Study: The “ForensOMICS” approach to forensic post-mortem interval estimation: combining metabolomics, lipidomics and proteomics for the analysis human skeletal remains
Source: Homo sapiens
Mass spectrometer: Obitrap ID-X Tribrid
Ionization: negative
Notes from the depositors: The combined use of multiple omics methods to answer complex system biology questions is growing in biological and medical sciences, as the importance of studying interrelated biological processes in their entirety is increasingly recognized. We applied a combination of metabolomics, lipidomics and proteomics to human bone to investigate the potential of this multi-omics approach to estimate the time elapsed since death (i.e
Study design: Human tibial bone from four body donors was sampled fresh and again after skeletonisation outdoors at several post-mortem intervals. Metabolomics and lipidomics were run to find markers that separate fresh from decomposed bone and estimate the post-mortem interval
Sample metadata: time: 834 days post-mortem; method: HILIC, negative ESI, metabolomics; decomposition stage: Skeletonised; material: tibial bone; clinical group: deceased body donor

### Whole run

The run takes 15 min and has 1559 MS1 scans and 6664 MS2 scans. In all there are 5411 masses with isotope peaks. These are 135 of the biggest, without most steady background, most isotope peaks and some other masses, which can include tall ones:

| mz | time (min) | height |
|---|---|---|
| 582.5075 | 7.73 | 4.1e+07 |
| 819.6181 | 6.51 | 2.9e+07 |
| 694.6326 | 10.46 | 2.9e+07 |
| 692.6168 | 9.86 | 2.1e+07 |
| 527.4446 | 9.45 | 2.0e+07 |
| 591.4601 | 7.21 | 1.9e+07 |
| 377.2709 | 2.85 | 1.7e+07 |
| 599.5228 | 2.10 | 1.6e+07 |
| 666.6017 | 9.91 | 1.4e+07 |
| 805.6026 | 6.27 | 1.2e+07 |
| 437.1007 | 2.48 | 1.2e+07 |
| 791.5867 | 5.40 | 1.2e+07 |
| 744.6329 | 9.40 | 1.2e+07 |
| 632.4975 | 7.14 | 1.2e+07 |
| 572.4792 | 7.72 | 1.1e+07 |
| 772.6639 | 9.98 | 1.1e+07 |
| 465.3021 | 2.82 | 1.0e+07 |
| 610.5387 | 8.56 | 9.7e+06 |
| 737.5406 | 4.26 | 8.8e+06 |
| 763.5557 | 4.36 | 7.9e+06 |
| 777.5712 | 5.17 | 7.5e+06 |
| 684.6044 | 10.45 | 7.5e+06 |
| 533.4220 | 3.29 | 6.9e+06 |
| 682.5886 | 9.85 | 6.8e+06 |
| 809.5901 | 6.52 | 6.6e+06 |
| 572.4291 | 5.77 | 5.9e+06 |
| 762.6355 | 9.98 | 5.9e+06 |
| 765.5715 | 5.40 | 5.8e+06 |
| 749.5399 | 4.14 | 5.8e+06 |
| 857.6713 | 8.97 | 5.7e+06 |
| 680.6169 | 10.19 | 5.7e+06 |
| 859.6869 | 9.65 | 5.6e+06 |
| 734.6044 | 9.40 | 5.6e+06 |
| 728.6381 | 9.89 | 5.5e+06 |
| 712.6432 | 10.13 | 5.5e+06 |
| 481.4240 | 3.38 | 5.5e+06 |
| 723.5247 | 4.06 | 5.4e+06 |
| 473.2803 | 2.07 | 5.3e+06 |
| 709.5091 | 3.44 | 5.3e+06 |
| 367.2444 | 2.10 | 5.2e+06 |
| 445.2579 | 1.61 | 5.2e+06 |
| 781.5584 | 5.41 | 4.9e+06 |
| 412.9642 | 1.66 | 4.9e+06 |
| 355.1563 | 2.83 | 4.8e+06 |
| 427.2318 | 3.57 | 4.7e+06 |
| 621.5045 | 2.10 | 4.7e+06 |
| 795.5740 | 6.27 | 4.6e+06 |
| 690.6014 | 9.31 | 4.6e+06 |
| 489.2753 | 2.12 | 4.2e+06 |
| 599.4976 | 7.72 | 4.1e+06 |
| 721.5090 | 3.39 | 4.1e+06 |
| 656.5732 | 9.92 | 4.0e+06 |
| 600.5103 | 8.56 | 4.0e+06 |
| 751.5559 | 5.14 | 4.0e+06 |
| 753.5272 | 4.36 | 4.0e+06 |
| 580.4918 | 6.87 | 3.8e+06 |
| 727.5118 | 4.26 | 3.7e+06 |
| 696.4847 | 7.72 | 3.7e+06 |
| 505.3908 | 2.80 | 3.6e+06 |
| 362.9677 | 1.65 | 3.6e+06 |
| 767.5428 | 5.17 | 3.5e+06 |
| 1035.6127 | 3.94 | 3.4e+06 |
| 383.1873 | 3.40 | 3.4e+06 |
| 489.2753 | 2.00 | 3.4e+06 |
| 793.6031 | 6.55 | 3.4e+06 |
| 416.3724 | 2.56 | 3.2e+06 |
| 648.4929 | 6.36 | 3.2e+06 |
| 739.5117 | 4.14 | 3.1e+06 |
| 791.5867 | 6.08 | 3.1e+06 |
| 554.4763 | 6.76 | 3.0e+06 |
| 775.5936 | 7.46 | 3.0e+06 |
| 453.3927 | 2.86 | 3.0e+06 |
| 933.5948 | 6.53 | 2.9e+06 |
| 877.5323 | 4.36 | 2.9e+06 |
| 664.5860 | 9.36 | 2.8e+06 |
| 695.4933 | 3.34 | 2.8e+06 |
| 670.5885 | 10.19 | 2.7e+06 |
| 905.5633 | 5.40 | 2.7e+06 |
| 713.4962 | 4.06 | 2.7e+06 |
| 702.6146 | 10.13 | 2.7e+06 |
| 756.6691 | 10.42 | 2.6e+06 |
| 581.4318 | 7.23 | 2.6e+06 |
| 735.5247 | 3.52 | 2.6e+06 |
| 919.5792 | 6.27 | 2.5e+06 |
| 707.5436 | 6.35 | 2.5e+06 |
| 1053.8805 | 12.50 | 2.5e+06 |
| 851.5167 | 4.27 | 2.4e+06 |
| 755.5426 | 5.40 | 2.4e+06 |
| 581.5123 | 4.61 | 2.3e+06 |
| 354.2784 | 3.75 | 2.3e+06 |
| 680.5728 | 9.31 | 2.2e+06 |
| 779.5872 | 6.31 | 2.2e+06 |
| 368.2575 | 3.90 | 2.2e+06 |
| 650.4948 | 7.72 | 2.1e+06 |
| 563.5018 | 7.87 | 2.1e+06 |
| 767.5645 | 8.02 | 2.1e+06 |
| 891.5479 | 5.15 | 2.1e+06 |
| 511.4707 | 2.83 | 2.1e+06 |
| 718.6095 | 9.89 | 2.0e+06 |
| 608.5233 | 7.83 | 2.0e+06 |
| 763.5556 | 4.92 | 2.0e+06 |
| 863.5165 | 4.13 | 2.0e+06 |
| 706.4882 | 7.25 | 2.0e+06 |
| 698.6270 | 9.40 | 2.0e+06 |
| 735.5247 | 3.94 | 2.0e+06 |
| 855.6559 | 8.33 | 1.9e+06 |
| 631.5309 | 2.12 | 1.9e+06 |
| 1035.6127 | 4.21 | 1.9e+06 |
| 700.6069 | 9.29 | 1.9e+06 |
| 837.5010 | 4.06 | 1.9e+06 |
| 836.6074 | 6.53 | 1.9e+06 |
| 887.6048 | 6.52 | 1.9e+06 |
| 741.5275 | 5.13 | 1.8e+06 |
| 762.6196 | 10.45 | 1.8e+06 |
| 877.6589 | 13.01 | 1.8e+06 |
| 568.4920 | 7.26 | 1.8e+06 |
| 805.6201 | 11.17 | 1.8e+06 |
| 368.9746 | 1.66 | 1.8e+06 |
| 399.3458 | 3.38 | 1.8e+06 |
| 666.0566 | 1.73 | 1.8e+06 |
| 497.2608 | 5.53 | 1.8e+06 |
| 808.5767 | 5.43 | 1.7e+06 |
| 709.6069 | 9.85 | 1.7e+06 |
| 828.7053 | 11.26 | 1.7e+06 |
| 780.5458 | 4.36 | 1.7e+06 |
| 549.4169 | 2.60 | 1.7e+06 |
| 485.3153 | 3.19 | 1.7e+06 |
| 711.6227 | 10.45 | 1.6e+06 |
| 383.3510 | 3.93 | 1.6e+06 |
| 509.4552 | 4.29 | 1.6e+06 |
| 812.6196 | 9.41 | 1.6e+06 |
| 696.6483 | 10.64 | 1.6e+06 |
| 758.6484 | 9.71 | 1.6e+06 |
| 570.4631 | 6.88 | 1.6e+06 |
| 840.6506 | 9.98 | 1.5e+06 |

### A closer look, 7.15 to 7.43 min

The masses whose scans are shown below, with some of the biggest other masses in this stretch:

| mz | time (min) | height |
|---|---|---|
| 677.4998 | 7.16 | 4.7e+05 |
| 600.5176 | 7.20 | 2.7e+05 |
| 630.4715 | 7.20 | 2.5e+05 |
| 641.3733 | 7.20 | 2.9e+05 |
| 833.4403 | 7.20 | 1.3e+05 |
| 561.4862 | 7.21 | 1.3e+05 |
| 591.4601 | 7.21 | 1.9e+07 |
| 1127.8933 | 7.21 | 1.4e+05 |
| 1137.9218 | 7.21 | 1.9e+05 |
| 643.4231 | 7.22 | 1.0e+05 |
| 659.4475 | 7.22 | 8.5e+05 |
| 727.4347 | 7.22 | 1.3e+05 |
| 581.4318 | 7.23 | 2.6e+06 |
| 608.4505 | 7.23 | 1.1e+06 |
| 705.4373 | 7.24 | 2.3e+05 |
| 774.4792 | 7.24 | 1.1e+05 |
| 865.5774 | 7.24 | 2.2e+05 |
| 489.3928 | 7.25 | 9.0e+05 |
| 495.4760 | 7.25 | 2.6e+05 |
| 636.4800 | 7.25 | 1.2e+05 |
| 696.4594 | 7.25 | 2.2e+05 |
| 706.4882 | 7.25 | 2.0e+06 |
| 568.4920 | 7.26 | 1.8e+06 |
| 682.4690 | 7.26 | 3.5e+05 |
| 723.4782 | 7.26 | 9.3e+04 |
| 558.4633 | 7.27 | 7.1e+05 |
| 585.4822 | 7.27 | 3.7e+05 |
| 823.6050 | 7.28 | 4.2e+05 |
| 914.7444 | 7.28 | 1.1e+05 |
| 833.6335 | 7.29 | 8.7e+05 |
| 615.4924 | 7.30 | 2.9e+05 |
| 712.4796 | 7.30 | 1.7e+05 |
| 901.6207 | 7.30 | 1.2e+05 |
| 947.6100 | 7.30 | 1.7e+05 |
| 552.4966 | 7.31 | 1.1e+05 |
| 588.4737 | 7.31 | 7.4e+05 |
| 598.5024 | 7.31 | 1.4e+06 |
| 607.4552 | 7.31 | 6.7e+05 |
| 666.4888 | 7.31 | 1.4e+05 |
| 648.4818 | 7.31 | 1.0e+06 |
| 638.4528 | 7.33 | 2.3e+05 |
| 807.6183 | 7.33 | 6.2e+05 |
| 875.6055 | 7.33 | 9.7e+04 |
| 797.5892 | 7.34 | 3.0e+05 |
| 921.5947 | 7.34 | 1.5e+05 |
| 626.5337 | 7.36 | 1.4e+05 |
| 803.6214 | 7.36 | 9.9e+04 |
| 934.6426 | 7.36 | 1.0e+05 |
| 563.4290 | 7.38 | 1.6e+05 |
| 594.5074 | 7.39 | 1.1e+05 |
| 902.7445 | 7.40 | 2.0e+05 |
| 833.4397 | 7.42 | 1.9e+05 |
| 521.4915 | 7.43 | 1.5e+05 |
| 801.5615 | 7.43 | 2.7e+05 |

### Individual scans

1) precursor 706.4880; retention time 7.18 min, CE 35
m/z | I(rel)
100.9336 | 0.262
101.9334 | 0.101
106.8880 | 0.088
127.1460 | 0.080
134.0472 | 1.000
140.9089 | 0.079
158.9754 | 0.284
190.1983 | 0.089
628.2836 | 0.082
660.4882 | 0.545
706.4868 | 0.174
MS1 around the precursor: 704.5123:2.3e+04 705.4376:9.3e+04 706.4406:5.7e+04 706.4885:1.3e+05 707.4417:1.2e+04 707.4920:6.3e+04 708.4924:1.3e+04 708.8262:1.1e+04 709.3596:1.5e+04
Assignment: Tentative composition C41H64N5O5-. Confidence 0.71.
Peaks: 134.0472 C5H4N5- | 660.4882 C40H62N5O3- | 706.4868 C41H64N5O5- precursor

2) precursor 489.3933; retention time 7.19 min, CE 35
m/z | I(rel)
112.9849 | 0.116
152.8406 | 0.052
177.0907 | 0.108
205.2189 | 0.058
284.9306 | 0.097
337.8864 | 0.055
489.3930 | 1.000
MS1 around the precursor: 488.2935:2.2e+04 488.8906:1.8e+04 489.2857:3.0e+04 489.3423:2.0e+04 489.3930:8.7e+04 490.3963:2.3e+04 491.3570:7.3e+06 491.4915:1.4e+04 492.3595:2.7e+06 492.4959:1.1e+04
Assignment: Composition C31H53O4-; not identified further. This scan alone may not settle the call.

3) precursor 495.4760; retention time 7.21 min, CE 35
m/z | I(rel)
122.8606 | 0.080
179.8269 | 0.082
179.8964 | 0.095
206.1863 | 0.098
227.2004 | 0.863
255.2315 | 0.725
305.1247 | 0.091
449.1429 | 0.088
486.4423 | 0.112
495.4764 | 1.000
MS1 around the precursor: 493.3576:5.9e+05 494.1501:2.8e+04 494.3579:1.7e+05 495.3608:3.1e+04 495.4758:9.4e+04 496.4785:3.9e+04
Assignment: Formula candidates: C32H63O3-, score 0.55. If right, neutral C32H64O3, [M-H]-. Under C32H63O3-: assigned product ions: 255.2315 C16H31O2-, 227.2004 C14H27O2-. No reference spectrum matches.

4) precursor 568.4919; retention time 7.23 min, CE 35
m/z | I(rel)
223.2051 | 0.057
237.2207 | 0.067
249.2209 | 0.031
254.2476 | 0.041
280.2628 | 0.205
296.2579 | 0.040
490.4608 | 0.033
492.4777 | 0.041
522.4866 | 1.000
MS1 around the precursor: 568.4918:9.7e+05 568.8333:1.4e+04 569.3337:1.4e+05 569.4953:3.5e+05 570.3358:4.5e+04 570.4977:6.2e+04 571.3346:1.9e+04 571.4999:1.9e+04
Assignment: Composition C34H66NO5-; not identified further. Confidence 1.00. Class: Sphingolipids.
Peaks: 223.2051 C15H27O- | 237.2207 C16H29O- | 254.2476 C16H32NO- | 280.2628 C18H34NO- | 296.2579 C18H34NO2- | 492.4777 C32H62NO2- | 522.4866 C33H64NO3-

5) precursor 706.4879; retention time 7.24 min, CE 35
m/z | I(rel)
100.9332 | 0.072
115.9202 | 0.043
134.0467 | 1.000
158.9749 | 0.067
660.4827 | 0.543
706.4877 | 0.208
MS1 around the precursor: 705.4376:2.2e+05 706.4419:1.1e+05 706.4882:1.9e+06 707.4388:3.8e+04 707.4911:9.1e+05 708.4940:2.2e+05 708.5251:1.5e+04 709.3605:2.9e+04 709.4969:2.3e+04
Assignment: Tentative composition C41H64N5O5-. Confidence 0.71.
Peaks: 660.4827 C40H62N5O3- | 706.4877 C41H64N5O5- precursor

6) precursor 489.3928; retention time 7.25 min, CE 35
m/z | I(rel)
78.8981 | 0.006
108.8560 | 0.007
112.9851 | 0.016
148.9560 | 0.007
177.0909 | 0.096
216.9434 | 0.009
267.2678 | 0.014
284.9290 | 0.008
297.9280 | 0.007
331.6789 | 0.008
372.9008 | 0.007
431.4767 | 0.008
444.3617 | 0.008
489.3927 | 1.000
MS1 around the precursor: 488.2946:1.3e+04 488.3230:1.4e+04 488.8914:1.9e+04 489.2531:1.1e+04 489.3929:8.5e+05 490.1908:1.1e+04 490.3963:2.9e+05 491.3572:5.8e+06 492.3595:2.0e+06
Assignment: Tentative composition C31H53O4-. This scan alone may not settle the call. Confidence 0.81.
Peaks: 177.0909 C11H13O2- | 267.2678 C18H35O- | 489.3927 C31H53O4- precursor

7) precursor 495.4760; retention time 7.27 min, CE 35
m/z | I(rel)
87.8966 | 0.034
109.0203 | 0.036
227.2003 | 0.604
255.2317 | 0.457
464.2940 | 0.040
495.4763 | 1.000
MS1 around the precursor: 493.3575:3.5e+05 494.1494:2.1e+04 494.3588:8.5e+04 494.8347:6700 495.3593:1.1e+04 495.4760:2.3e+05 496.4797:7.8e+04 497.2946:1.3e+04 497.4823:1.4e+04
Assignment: C32H63O3-; most likely C32H64O3 as [M-H]-. No structure assigned. Confidence 0.86. Class: Fatty Acyls. This scan alone may not settle the call.
Peaks: 227.2003 C14H27O2- | 255.2317 C16H31O2- | 495.4763 C32H63O3- precursor
Structure candidates for C32H64O3 [M-H]-, most likely first: 0.05 12-hydroxyoctadecyl tetradecanoate, CCCCCCCCCCCCCC(=O)OCCCCCCCCCCCC(O)CCCCCC | 0.03 7-hydroxyoctadecyl tetradecanoate, CCCCCCCCCCCCCC(=O)OCCCCCCC(O)CCCCCCCCCCC | 0.92 none of these

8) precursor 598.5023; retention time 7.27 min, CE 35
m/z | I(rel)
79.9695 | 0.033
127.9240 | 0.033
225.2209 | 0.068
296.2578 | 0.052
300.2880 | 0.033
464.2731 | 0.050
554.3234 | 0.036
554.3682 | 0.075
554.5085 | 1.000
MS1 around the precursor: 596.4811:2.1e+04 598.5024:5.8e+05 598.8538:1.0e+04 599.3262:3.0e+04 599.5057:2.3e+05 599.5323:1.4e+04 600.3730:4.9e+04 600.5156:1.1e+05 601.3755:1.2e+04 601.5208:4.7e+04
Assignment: Composition C35H68NO6-; not identified further. This scan alone may not settle the call. Confidence 0.98.
Peaks: 225.2209 C15H29O- | 296.2578 C18H34NO2- | 554.5085 C34H68NO4-

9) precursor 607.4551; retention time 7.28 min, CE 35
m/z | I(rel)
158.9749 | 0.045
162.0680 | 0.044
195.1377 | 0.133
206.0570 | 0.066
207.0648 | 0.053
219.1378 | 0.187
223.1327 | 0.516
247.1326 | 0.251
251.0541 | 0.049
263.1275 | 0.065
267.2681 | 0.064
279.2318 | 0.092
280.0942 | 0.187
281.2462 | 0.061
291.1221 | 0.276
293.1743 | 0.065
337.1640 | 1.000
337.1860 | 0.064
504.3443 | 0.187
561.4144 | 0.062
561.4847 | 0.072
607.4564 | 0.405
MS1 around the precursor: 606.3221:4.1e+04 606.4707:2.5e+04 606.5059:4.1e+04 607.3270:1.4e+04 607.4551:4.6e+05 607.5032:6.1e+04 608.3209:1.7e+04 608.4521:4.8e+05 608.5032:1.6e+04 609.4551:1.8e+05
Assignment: C36H63O7-; most likely C36H64O7 as [M-H]-. No structure assigned. Confidence 0.87.
Peaks: 195.1377 C12H19O2- | 207.0648 C11H11O4- | 219.1378 C14H19O2- | 223.1327 C13H19O3- | 247.1326 C15H19O3- | 251.0541 C12H11O6- | 263.1275 C15H19O4- | 267.2681 C18H35O- | 279.2318 C18H31O2- | 281.2462 C18H33O2- | 291.1221 C16H19O5- | 293.1743 C17H25O4- | 337.1640 C18H25O6- | 561.4144 C34H57O6- | 607.4564 C36H63O7- precursor

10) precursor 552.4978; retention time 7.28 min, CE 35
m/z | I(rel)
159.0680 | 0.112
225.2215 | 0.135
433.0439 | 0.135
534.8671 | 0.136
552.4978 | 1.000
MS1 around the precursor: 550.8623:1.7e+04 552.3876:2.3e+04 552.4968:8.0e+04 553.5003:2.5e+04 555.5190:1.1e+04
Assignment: Appears at about the same time as scan 8, and together they fit one molecule, C34H67NO4, as [M+HCOO]- there and [M-H]- here. That would make the ion C34H66NO4-.

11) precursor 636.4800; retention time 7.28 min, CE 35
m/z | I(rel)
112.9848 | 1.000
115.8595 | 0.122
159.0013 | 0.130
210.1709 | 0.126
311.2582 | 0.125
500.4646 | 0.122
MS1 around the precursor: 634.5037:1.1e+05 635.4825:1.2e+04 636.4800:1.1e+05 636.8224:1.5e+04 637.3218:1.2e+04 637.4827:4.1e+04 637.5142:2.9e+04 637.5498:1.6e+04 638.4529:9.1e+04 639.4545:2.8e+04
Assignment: Appears at about the same time as scan 4, and the two masses fit one molecule, C33H65NO3, as [M+HCOO]- there and [M+HCOO+HCOONa]- here. The ion is then C35H67NNaO7-.
Peaks: 112.9848 C2H2NaO4- | 500.4646 C30H62NO4-

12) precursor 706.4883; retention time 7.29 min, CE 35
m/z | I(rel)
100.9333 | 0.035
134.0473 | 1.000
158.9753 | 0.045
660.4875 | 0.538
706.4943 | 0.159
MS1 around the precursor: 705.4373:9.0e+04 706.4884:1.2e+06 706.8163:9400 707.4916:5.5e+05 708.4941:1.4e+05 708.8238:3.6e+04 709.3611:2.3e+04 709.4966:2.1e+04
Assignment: Tentative composition C41H64N5O5-. Confidence 0.71.
Peaks: 134.0473 C5H4N5- | 660.4875 C40H62N5O3- | 706.4943 C41H64N5O5- precursor

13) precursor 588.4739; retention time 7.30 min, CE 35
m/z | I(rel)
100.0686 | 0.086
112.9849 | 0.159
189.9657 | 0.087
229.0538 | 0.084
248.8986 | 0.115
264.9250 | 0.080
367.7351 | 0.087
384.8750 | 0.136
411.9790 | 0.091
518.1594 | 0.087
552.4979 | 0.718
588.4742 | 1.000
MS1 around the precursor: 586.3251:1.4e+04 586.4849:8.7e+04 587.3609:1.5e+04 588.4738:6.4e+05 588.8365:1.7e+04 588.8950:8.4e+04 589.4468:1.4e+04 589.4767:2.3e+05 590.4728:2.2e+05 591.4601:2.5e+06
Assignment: Appears at about the same time as scan 8, and together they fit one molecule, C34H67NO4, as [M+HCOO]- there and [M+Cl]- here. Without that clue: Precursor loses HCl to 552.4979. Formula candidates: C34H67ClNO4-, score 0.20. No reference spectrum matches.

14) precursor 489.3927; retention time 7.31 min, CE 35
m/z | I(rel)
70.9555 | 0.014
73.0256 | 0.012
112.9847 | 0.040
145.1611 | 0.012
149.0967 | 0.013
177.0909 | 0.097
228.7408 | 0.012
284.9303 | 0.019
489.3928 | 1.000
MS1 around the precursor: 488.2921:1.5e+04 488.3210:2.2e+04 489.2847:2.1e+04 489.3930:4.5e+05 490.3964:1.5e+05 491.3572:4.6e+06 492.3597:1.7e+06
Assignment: Composition C31H53O4-; not identified further. This scan alone may not settle the call. Confidence 0.95.
Peaks: 149.0967 C10H13O- | 177.0909 C11H13O2- | 489.3928 C31H53O4- precursor

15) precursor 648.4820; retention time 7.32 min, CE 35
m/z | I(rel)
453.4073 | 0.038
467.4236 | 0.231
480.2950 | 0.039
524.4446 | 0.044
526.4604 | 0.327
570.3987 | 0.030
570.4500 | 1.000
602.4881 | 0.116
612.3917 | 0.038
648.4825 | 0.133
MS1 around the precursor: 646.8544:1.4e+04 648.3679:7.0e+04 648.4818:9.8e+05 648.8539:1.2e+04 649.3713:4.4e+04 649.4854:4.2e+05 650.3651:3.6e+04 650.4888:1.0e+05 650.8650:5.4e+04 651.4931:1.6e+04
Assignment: Formula candidates: C38H66NO7-, score 0.67. If right, neutral C38H67NO7, [M-H]-. Under C38H66NO7-: assigned product ions: 570.4500 C36H60NO4-, 526.4604 C35H60NO2-, 524.4446 C35H58NO2-, 467.4236 C33H55O-. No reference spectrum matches.

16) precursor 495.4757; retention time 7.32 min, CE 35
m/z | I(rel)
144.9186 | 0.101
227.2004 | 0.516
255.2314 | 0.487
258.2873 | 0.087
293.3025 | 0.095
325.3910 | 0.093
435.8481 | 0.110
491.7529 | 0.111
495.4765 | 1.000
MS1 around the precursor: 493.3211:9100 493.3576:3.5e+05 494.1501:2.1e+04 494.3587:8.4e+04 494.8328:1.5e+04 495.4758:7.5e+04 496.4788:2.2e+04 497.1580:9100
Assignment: C32H63O3-; most likely C32H64O3 as [M-H]-. No structure assigned. Confidence 0.86. Class: Fatty Acyls. This scan alone may not settle the call.
Peaks: 227.2004 C14H27O2- | 255.2314 C16H31O2- | 495.4765 C32H63O3- precursor
Structure candidates for C32H64O3 [M-H]-, most likely first: 0.05 12-hydroxyoctadecyl tetradecanoate, CCCCCCCCCCCCCC(=O)OCCCCCCCCCCCC(O)CCCCCC | 0.03 7-hydroxyoctadecyl tetradecanoate, CCCCCCCCCCCCCC(=O)OCCCCCCC(O)CCCCCCCCCCC | 0.92 none of these

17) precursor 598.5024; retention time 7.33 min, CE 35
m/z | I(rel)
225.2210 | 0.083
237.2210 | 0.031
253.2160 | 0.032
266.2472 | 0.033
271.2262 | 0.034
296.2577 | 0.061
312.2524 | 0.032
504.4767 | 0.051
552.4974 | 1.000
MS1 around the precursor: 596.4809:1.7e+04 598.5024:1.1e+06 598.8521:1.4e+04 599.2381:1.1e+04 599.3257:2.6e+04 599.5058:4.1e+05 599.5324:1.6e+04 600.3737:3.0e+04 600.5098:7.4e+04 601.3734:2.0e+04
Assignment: Composition C35H68NO6-; not identified further. Confidence 1.00.
Peaks: 225.2210 C15H29O- | 296.2577 C18H34NO2- | 504.4767 C33H62NO2- | 552.4974 C34H66NO4-

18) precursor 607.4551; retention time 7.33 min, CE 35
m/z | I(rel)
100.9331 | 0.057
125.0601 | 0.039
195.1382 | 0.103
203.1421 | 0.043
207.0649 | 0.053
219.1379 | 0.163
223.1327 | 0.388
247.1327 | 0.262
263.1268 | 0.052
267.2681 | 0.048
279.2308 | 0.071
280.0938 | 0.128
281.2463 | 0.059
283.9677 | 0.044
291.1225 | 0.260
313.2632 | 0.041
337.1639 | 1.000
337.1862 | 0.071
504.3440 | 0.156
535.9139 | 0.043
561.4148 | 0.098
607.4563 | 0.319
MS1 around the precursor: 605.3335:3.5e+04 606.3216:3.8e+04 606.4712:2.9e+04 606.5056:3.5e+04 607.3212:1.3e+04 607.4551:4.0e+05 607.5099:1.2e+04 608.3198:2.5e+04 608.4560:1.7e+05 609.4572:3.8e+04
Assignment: C36H63O7-; most likely C36H64O7 as [M-H]-. No structure assigned. Confidence 0.86.
Peaks: 195.1382 C12H19O2- | 203.1421 C14H19O- | 207.0649 C11H11O4- | 219.1379 C14H19O2- | 223.1327 C13H19O3- | 247.1327 C15H19O3- | 263.1268 C15H19O4- | 267.2681 C18H35O- | 279.2308 C18H31O2- | 281.2463 C18H33O2- | 291.1225 C16H19O5- | 337.1639 C18H25O6- | 561.4148 C34H57O6- | 607.4563 C36H63O7- precursor

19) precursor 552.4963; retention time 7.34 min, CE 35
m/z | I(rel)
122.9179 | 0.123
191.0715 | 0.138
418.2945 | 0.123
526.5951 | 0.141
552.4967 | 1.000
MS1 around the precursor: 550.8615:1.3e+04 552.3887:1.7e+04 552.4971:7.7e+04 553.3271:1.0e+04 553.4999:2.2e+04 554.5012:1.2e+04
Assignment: Elutes with scan 8, and together they fit one molecule, C34H67NO4, as [M+HCOO]- there and [M-H]- here. So this ion is probably C34H66NO4-.

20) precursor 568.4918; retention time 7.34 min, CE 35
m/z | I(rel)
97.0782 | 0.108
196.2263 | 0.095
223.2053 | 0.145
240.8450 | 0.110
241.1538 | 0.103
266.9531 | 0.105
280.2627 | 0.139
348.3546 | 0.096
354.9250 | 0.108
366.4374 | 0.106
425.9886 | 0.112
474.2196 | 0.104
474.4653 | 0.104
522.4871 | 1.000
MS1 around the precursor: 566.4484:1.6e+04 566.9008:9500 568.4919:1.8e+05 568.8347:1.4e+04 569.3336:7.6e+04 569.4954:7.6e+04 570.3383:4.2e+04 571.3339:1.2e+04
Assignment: Tentative composition C34H66NO5-. Confidence 0.89.
Peaks: 223.2053 C15H27O- | 280.2627 C18H34NO- | 474.4653 C32H60NO- | 522.4871 C33H64NO3-

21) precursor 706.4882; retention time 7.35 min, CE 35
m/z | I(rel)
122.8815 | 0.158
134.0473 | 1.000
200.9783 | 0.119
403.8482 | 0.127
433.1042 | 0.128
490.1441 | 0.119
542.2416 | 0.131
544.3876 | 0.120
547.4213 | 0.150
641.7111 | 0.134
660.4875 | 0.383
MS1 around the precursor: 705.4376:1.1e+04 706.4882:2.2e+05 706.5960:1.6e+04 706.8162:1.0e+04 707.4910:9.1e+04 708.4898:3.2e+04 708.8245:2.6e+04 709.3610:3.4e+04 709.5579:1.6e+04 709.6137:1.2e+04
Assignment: Tentative composition C41H64N5O5-. This scan alone may not settle the call. Confidence 0.74.
Peaks: 134.0473 C5H4N5- | 660.4875 C40H62N5O3-

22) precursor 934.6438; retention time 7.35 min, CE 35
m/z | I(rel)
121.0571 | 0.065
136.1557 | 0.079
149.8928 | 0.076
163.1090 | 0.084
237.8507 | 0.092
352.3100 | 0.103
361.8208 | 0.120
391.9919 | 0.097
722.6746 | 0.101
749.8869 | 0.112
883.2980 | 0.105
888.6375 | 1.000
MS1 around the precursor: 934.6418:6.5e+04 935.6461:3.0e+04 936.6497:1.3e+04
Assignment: Tentative composition C53H93NO10P-. This scan alone may not settle the call. Confidence 0.73.
Peaks: 888.6375 C52H91NO8P-

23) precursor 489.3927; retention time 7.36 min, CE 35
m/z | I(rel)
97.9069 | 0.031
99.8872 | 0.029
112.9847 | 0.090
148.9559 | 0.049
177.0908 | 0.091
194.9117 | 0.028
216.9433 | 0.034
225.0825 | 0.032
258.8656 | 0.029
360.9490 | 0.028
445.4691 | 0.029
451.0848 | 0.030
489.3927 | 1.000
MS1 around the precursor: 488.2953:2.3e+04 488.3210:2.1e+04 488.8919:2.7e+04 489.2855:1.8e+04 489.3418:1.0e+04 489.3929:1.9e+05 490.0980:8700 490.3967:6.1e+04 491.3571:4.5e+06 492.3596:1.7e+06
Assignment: Tentative composition C31H53O4-. This scan alone may not settle the call.

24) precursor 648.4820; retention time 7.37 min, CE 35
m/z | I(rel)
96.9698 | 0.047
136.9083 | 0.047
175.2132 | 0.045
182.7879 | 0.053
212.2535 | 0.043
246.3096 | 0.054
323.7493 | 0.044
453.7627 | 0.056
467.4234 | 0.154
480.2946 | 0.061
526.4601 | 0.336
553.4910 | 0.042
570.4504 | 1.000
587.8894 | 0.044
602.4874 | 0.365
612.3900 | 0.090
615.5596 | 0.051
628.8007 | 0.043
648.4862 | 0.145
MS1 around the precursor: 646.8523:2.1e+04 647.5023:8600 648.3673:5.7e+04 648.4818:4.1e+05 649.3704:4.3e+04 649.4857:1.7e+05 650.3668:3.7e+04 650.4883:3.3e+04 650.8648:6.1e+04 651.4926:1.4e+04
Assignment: Formula candidates: C38H66NO7-, score 0.46. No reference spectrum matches.

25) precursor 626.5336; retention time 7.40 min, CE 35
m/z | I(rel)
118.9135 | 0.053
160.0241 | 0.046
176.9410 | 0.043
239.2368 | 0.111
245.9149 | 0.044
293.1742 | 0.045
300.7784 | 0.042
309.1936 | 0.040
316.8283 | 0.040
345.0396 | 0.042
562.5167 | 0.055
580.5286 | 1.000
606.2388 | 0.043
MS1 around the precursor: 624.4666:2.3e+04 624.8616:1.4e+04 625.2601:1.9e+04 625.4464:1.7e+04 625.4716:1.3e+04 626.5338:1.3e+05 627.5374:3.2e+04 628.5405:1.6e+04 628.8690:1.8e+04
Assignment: Tentative composition C37H72NO6-. Confidence 0.74.
Peaks: 160.0241 C5H6NO5- | 239.2368 C16H31O- | 293.1742 C17H25O4- | 562.5167 C36H68NO3- | 580.5286 C36H70NO4-

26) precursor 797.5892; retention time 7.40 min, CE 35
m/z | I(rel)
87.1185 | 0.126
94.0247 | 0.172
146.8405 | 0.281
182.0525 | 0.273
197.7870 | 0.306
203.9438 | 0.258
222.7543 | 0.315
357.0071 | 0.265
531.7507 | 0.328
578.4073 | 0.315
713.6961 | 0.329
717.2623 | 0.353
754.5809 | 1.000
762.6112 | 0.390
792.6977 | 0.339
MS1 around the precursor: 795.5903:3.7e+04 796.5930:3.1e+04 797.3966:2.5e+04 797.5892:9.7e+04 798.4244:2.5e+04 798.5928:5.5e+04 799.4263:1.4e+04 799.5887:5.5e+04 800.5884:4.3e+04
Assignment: Precursor loses HNCO to 754.5809. No formula scored well. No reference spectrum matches.

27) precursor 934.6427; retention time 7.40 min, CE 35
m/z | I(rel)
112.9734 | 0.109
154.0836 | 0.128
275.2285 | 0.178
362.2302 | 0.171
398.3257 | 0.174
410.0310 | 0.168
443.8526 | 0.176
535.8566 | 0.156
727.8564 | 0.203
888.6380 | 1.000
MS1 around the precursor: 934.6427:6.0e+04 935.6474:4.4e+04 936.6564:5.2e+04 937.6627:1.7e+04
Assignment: Tentative composition C53H93NO10P-. This scan alone may not settle the call. Confidence 0.72.
Peaks: 362.2302 C21H32NO4- | 398.3257 C23H44NO4- | 888.6380 C52H91NO8P-

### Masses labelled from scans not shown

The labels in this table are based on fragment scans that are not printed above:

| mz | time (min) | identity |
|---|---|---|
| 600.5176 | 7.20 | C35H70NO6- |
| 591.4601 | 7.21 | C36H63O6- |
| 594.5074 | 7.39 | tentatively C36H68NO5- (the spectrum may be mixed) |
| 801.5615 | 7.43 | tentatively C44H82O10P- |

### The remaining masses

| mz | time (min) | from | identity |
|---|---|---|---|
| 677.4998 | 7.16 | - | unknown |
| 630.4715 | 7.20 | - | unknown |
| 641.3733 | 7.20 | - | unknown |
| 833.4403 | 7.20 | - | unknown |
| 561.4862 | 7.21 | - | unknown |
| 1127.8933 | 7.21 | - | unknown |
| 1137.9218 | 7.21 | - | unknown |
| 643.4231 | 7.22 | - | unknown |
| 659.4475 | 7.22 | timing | probably [M+HCOO+HCOONa]- of the molecule that gives 591.4601 (C35H62O4) |
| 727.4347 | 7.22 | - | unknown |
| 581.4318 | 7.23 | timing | probably [M+Cl]- of the molecule that gives 591.4601 (C35H62O4) |
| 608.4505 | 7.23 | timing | probably [M+NO3]- of the molecule that gives 591.4601 (C35H62O4) |
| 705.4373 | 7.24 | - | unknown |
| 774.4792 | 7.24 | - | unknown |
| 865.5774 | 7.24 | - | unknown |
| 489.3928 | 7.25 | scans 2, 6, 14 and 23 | probably C31H53O4- |
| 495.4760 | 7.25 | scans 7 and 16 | probably C32H64O3 [M-H]- |
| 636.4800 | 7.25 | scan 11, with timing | probably [M+HCOO+HCOONa]- of the molecule that gives 568.4920 (C33H65NO3) |
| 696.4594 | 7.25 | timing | probably [M+Cl]- of the molecule that gives 706.4882 (tentatively C40H63N5O3) |
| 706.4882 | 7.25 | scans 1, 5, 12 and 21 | tentatively C41H64N5O5-, which with 696.4594 and 723.4782 fits [M+HCOO]- of C40H63N5O3 |
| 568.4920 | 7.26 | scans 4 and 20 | C34H66NO5-, which with 558.4633, 585.4822 and 636.4800 fits [M+HCOO]- of C33H65NO3 |
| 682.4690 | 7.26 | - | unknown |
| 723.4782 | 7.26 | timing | probably [M+NO3]- of the molecule that gives 706.4882 (tentatively C40H63N5O3) |
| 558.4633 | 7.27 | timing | probably [M+Cl]- of the molecule that gives 568.4920 (C33H65NO3) |
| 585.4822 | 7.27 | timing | probably [M+NO3]- of the molecule that gives 568.4920 (C33H65NO3) |
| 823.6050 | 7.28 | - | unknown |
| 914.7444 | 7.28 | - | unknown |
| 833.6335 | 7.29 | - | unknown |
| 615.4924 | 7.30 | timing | probably [M+NO3]- of the molecule that gives 598.5024 (C34H67NO4) |
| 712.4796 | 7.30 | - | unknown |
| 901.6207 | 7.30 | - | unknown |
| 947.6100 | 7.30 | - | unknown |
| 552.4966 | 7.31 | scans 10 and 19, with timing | probably [M-H]- of the molecule that gives 598.5024 (C34H67NO4) |
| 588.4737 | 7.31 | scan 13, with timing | probably [M+Cl]- of the molecule that gives 598.5024 (C34H67NO4) |
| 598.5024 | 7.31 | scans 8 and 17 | probably C35H68NO6-, which with 552.4966, 588.4737, 615.4924 and 666.4888 fits [M+HCOO]- of C34H67NO4 |
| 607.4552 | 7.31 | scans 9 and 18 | probably C36H64O7 [M-H]- |
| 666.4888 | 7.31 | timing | probably [M+HCOO+HCOONa]- of the molecule that gives 598.5024 (C34H67NO4) |
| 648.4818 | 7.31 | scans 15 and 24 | unknown |
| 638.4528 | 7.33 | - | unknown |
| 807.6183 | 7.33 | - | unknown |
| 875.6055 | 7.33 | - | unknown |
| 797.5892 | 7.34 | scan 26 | unknown |
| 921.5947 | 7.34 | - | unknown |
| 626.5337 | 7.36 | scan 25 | tentatively C37H72NO6- |
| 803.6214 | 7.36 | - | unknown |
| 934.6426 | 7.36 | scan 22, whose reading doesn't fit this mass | unknown |
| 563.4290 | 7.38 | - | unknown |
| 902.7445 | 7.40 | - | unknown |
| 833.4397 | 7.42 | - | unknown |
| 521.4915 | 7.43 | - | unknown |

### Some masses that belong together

- At 7.21 min, 4 masses probably come from one molecule, C35H62O4: 591.4601 [M+HCOO]-, 581.4318 [M+Cl]-, 608.4505 [M+NO3]- and 659.4475 [M+HCOO+HCOONa]-.
- At 7.25 min, 3 masses probably come from one molecule, C40H63N5O3: 706.4882 [M+HCOO]-, 696.4594 [M+Cl]- and 723.4782 [M+NO3]-.
- At 7.26 min, 4 masses probably come from one molecule, C33H65NO3: 568.4920 [M+HCOO]-, 558.4633 [M+Cl]-, 585.4822 [M+NO3]- and 636.4800 [M+HCOO+HCOONa]-.
- At 7.31 min, 5 masses probably come from one molecule, C34H67NO4: 598.5024 [M+HCOO]-, 552.4966 [M-H]-, 588.4737 [M+Cl]-, 615.4924 [M+NO3]- and 666.4888 [M+HCOO+HCOONa]-.